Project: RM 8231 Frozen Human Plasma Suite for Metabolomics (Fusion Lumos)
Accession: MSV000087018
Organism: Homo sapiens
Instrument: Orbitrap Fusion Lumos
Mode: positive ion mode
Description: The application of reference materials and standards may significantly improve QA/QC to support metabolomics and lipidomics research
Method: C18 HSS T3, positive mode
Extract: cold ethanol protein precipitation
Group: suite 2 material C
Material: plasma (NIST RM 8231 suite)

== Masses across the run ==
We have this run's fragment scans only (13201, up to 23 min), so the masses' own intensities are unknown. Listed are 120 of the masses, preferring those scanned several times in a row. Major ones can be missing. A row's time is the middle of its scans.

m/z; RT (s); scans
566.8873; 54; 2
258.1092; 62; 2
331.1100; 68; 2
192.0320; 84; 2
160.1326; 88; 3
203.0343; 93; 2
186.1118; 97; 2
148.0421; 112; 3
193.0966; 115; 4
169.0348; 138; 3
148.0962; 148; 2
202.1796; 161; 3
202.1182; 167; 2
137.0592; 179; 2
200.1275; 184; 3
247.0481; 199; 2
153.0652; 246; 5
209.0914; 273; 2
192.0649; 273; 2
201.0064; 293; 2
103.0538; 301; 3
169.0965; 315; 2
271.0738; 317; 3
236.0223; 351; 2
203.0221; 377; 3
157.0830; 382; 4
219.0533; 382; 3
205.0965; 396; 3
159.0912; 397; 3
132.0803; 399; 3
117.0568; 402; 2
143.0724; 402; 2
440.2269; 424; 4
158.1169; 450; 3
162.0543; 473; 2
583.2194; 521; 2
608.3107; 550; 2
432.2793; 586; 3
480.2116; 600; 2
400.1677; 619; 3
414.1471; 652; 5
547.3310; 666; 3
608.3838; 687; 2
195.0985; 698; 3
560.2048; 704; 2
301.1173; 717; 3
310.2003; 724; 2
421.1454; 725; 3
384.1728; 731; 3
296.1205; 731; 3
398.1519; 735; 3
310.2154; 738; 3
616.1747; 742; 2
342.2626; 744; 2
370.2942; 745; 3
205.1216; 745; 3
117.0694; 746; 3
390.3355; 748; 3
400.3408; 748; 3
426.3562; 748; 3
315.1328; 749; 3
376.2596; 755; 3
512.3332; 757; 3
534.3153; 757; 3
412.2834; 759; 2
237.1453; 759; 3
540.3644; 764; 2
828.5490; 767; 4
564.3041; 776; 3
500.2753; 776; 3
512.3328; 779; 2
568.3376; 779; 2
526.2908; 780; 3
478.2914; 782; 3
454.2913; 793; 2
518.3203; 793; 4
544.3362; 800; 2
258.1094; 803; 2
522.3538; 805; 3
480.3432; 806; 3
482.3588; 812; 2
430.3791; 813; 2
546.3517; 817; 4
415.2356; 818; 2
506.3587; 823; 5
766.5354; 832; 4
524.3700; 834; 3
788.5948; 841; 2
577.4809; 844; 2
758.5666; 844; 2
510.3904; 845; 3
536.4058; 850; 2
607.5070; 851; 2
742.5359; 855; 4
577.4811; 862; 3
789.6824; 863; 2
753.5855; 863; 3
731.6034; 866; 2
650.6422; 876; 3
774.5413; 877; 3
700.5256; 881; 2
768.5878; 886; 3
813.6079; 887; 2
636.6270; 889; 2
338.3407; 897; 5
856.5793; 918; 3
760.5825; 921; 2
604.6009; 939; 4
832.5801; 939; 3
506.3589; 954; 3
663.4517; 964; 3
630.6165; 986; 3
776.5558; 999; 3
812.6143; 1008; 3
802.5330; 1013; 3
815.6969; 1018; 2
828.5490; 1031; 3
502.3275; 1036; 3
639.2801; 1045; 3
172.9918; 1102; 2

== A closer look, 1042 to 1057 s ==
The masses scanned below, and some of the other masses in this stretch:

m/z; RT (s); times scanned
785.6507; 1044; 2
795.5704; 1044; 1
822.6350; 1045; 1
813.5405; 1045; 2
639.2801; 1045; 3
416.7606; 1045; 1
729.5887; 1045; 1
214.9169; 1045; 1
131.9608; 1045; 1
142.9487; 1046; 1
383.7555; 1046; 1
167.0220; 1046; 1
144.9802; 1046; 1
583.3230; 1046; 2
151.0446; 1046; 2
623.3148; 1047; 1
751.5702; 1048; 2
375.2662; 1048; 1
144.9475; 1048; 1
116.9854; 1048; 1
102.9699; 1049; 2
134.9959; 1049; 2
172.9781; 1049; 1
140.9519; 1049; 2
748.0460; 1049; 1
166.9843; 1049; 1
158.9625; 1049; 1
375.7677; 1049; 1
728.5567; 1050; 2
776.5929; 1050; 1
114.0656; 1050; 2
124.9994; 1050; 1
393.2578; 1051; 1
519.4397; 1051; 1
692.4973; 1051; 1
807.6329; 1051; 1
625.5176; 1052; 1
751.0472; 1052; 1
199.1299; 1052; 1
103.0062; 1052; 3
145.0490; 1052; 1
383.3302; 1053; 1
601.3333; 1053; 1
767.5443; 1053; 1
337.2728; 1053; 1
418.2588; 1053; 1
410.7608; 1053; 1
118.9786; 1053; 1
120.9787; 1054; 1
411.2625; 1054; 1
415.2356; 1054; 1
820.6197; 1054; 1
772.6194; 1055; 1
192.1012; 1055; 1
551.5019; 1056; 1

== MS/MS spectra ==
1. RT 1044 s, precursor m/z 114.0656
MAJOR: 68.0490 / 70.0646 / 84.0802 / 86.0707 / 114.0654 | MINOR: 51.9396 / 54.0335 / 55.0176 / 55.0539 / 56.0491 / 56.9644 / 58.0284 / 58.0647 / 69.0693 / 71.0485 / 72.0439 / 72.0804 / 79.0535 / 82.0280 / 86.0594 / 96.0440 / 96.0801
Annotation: Ion C4H8N3O+, likely [M+H]+ of C4H7N3O; structure open.

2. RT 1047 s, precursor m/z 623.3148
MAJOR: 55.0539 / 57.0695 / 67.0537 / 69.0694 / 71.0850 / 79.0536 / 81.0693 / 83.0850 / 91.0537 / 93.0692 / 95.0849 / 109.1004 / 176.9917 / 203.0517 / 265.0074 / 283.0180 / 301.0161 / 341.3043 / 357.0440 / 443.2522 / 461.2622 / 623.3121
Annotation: Tentatively the lipid LPI 18:0 (C27H53O12P, [M+Na]+). Estimated probability 0.61.
Annotated peaks:
  m/z 623.3121 C27H53NaO12P+ precursor
  m/z 283.0180 C6H13NaO9P+
  m/z 265.0074 C6H11NaO8P+
  m/z 203.0517 C6H12NaO6+
  m/z 176.9917 C3H7NaO5P+
  m/z 109.1004 C8H13+
  m/z 95.0849 C7H11+
  m/z 93.0692 C7H9+
  m/z 91.0537 C7H7+
  m/z 83.0850 C6H11+
  m/z 81.0693 C6H9+
  m/z 79.0536 C6H7+
  m/z 71.0850 C5H11+
  m/z 69.0694 C5H9+
  m/z 67.0537 C5H7+
  m/z 57.0695 C4H9+
  m/z 55.0539 C4H7+

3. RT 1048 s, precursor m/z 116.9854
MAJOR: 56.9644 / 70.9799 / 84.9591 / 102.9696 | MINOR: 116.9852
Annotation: Likely inorganic or metal-containing ion. Estimated probability 0.80.

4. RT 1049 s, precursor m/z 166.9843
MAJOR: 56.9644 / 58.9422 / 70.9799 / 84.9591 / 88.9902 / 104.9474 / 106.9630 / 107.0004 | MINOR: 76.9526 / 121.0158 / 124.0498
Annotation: Likely inorganic or metal-containing ion. Estimated probability 0.80.

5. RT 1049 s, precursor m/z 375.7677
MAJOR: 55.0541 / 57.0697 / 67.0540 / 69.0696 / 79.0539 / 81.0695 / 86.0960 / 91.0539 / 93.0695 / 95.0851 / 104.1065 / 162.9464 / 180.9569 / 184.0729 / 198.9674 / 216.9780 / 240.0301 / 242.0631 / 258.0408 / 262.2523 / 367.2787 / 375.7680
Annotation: By mass alone: 104.1065 C5H14NO+, 95.0851 C7H11+, 93.0695 C7H9+, 91.0539 C7H7+, 86.0960 C5H12N+, 81.0695 C6H9+, 79.0539 C6H7+, 69.0696 C5H9+, 67.0540 C5H7+, 57.0697 C4H9+, 55.0541 C4H7+. Often a marker: 104.1065 (choline), 91.0539 (benzyl or tropylium); isomers are possible.

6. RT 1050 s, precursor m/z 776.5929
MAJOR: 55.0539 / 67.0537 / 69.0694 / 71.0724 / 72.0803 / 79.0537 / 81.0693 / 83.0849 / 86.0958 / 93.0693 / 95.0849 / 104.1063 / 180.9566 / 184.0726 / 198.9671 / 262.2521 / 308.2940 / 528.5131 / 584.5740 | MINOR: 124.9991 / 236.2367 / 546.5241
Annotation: By mass alone: 104.1063 C5H14NO+, 95.0849 C7H11+, 93.0693 C7H9+, 86.0958 C5H12N+, 83.0849 C6H11+, 81.0693 C6H9+, 79.0537 C6H7+, 72.0803 C4H10N+, 69.0694 C5H9+, 67.0537 C5H7+, 55.0539 C4H7+. Often a marker: 104.1063 (choline); isomers are possible.

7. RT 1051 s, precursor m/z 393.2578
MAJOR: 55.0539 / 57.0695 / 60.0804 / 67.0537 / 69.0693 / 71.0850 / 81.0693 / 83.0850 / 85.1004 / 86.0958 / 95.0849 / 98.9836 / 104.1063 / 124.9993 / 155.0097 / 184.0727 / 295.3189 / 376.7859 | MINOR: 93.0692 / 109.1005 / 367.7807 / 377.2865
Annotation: By mass alone: 109.1005 C8H13+, 104.1063 C5H14NO+, 95.0849 C7H11+, 93.0692 C7H9+, 86.0958 C5H12N+, 85.1004 C6H13+, 83.0850 C6H11+, 81.0693 C6H9+, 71.0850 C5H11+, 69.0693 C5H9+, 67.0537 C5H7+, 60.0804 C3H10N+, 57.0695 C4H9+, 55.0539 C4H7+. Often a marker: 104.1063 (choline); isomers are possible.

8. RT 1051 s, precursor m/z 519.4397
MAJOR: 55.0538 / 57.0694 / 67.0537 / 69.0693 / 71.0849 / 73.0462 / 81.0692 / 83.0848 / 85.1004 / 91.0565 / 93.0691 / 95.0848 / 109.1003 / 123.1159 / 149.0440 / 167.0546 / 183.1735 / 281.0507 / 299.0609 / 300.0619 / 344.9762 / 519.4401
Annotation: By mass alone: 123.1159 C9H15+, 109.1003 C8H13+, 95.0848 C7H11+, 93.0691 C7H9+, 85.1004 C6H13+, 83.0848 C6H11+, 81.0692 C6H9+, 71.0849 C5H11+, 69.0693 C5H9+, 67.0537 C5H7+, 57.0694 C4H9+, 55.0538 C4H7+.

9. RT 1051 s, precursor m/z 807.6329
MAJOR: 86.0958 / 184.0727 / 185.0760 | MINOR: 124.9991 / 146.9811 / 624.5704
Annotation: Tentative composition C45H89N2NaO6P+. Estimated probability 0.77.
Annotated peaks:
  m/z 146.9811 C2H5NaO4P+
  m/z 86.0958 C5H12N+

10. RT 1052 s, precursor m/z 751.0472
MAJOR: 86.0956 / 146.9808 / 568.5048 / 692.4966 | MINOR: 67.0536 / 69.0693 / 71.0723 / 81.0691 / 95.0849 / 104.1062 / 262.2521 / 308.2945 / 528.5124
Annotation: By mass alone: 86.0956 C5H12N+, 81.0691 C6H9+.

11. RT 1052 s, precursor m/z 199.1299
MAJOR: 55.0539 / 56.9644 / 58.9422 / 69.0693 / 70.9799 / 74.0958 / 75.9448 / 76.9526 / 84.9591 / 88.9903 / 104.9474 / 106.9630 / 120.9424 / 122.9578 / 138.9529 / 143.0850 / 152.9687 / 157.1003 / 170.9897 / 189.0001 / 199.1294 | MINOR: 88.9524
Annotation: By mass alone: 74.0958 C4H12N+.

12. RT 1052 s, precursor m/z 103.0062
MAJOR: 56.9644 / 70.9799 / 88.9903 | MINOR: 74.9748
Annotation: Likely inorganic or metal-containing ion. Estimated probability 0.80.

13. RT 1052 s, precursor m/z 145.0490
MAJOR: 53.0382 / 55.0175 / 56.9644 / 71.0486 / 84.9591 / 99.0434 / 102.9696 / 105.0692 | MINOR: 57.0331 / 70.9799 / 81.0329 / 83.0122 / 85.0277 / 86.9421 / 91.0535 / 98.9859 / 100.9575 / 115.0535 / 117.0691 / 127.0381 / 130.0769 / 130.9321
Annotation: Composition C6H9O4+; not identified further. Much of the strong signal is not assigned to this ion.

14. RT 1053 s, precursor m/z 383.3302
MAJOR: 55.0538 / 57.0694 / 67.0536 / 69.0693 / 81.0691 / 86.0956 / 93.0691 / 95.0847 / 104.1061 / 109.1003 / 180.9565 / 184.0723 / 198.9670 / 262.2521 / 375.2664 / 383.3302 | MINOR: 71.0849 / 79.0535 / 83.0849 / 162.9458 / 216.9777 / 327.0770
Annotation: By mass alone: 109.1003 C8H13+, 104.1061 C5H14NO+, 95.0847 C7H11+, 93.0691 C7H9+, 86.0956 C5H12N+, 83.0849 C6H11+, 81.0691 C6H9+, 79.0535 C6H7+, 71.0849 C5H11+, 69.0693 C5H9+, 67.0536 C5H7+, 57.0694 C4H9+, 55.0538 C4H7+. Often a marker: 104.1061 (choline); isomers are possible.

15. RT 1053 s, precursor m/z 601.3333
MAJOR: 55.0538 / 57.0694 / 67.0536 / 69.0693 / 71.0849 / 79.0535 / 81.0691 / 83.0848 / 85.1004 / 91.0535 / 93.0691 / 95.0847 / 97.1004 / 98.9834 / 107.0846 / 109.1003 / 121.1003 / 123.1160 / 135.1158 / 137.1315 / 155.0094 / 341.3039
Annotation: Composition C27H54O12P+; not identified further. Estimated probability 0.95. Likely class: Glycerophospholipids.
Annotated peaks:
  m/z 155.0094 C3H8O5P+
  m/z 137.1315 C10H17+
  m/z 135.1158 C10H15+
  m/z 123.1160 C9H15+
  m/z 121.1003 C9H13+
  m/z 109.1003 C8H13+
  m/z 107.0846 C8H11+
  m/z 98.9834 H4O4P+
  m/z 97.1004 C7H13+
  m/z 95.0847 C7H11+
  m/z 93.0691 C7H9+
  m/z 91.0535 C7H7+
  m/z 85.1004 C6H13+
  m/z 83.0848 C6H11+
  m/z 81.0691 C6H9+
  m/z 79.0535 C6H7+
  m/z 71.0849 C5H11+
  m/z 69.0693 C5H9+
  m/z 67.0536 C5H7+
  m/z 57.0694 C4H9+
  m/z 55.0538 C4H7+

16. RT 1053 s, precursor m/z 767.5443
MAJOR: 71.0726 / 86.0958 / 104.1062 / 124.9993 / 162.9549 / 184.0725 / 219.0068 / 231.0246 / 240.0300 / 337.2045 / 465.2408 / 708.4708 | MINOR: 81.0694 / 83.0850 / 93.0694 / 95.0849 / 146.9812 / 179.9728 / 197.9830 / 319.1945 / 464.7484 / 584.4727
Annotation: By mass alone: 104.1062 C5H14NO+, 95.0849 C7H11+, 93.0694 C7H9+, 86.0958 C5H12N+, 83.0850 C6H11+, 81.0694 C6H9+. Often a marker: 104.1062 (choline); isomers are possible.

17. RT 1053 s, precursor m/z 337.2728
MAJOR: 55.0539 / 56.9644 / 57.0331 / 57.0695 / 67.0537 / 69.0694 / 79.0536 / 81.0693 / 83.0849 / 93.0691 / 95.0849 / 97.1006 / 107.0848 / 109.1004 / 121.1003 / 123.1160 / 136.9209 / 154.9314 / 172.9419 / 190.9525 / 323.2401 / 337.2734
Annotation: Composition C21H37O3+; not identified further. May be an in-source fragment. Estimated probability 0.92.
Annotated peaks:
  m/z 337.2734 C21H37O3+ precursor
  m/z 123.1160 C9H15+
  m/z 121.1003 C9H13+
  m/z 109.1004 C8H13+
  m/z 107.0848 C8H11+
  m/z 97.1006 C7H13+
  m/z 95.0849 C7H11+
  m/z 93.0691 C7H9+
  m/z 83.0849 C6H11+
  m/z 81.0693 C6H9+
  m/z 79.0536 C6H7+
  m/z 69.0694 C5H9+
  m/z 67.0537 C5H7+
  m/z 57.0695 C4H9+
  m/z 57.0331 C3H5O+
  m/z 55.0539 C4H7+

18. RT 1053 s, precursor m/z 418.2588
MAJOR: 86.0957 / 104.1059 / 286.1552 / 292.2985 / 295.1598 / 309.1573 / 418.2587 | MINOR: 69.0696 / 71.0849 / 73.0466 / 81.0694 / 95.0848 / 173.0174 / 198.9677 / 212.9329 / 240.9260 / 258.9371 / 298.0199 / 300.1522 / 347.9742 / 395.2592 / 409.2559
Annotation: By mass alone: 104.1059 C5H14NO+, 95.0848 C7H11+, 86.0957 C5H12N+, 81.0694 C6H9+, 71.0849 C5H11+, 69.0696 C5H9+. Often a marker: 104.1059 (choline), 86.0957 (leucine or isoleucine immonium); isomers are possible.

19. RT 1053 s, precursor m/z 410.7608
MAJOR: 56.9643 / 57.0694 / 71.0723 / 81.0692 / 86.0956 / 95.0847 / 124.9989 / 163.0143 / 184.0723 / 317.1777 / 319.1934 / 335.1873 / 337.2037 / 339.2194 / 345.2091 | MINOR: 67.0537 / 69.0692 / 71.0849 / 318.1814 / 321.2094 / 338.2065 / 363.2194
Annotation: By mass alone: 95.0847 C7H11+, 86.0956 C5H12N+, 81.0692 C6H9+, 71.0849 C5H11+, 69.0692 C5H9+, 67.0537 C5H7+, 57.0694 C4H9+.

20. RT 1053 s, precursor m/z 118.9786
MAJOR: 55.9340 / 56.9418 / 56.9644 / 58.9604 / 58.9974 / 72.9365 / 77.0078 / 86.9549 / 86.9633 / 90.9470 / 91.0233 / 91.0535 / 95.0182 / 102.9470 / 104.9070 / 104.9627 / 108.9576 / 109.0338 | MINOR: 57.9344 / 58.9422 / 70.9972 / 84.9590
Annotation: Likely inorganic or metal-containing ion. Estimated probability 0.80.

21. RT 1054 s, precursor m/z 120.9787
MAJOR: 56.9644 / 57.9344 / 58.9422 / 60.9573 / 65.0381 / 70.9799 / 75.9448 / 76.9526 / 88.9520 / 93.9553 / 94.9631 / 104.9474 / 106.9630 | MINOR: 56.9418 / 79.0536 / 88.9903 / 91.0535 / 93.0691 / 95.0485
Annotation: Likely inorganic or metal-containing ion. Estimated probability 0.80.

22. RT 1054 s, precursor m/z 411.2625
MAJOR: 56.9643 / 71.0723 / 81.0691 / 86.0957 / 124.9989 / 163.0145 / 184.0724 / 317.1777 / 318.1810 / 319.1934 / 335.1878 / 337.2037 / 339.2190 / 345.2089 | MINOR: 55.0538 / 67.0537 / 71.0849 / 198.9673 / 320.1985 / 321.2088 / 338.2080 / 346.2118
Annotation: By mass alone: 86.0957 C5H12N+, 81.0691 C6H9+, 71.0849 C5H11+, 67.0537 C5H7+, 55.0538 C4H7+.

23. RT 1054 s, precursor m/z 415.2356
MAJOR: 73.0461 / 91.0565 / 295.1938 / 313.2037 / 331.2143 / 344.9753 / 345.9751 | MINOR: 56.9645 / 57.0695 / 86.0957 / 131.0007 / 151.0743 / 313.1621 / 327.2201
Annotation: By mass alone: 151.0743 C9H11O2+, 86.0957 C5H12N+.

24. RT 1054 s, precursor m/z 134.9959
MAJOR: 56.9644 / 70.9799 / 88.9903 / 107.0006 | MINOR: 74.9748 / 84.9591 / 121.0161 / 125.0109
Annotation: Probably not a sample metabolite as such: calcium adduct ion, CaC2H7O4+. Estimated probability 0.93.

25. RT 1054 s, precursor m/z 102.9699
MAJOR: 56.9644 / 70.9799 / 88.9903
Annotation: Probably not a sample metabolite as such: calcium adduct ion, CaCH3O3+. Estimated probability 0.91.

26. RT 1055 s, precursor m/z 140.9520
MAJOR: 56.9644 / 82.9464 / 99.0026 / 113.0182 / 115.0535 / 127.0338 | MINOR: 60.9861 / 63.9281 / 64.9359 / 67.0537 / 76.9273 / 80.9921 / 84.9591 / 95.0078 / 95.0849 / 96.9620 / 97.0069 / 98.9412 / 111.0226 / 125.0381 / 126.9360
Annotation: No annotation.

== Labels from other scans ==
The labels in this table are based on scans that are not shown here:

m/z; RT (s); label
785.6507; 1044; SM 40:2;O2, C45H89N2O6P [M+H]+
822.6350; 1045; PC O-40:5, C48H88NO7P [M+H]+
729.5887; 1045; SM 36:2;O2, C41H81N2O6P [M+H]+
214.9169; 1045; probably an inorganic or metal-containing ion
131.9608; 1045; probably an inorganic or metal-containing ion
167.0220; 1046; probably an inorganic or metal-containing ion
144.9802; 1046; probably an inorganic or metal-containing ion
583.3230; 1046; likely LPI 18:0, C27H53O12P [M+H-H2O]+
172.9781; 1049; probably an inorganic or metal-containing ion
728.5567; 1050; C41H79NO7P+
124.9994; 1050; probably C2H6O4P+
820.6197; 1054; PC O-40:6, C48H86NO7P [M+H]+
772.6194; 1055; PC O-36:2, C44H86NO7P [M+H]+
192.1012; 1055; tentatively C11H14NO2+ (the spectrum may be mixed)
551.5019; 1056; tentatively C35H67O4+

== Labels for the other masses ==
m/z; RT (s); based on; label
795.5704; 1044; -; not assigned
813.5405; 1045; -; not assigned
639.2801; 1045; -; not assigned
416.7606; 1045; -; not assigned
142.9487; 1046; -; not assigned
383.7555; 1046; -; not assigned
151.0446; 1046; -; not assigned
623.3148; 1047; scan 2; tentatively LPI 18:0, C27H53O12P [M+Na]+
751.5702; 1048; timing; probably [M+Na]+ of the molecule that gives 729.5887 (SM 36:2;O2)
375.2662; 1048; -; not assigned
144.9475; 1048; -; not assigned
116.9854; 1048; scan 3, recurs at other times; probably an inorganic or metal-containing ion (perhaps background, or a peak's tail)
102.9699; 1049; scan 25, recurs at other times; probably a calcium adduct ion (perhaps background, or a peak's tail)
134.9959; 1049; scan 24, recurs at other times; probably a calcium adduct ion (perhaps background, or a peak's tail)
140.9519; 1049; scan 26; not assigned
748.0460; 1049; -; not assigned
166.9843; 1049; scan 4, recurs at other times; probably an inorganic or metal-containing ion (perhaps background, or a peak's tail)
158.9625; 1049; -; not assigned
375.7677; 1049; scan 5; not assigned
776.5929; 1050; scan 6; not assigned
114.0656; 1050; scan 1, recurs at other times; probably C4H7N3O [M+H]+ (perhaps background, or a peak's tail)
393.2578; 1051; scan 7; not assigned
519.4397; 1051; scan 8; not assigned
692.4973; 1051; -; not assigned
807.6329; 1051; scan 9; tentatively C45H89N2NaO6P+
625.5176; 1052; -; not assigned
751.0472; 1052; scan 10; not assigned
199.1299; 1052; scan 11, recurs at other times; not assigned (perhaps background, or a peak's tail)
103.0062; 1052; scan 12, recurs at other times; probably an inorganic or metal-containing ion (perhaps background, or a peak's tail)
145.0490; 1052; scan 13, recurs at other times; probably C6H9O4+ (the spectrum may be mixed) (perhaps background, or a peak's tail)
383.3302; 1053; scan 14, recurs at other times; not assigned (perhaps background, or a peak's tail)
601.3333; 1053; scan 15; C27H54O12P+
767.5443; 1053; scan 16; not assigned
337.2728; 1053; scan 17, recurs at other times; C21H37O3+ (perhaps background, or a peak's tail)
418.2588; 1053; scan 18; not assigned
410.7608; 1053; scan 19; not assigned
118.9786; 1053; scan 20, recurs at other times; probably an inorganic or metal-containing ion (perhaps background, or a peak's tail)
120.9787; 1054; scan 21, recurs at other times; probably an inorganic or metal-containing ion (perhaps background, or a peak's tail)
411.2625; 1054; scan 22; not assigned
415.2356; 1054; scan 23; not assigned

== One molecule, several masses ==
- At 1045 s, 2 masses probably come from one molecule, SM 36:2;O2 (C41H81N2O6P): 729.5887 [M+H]+ and 751.5702 [M+Na]+.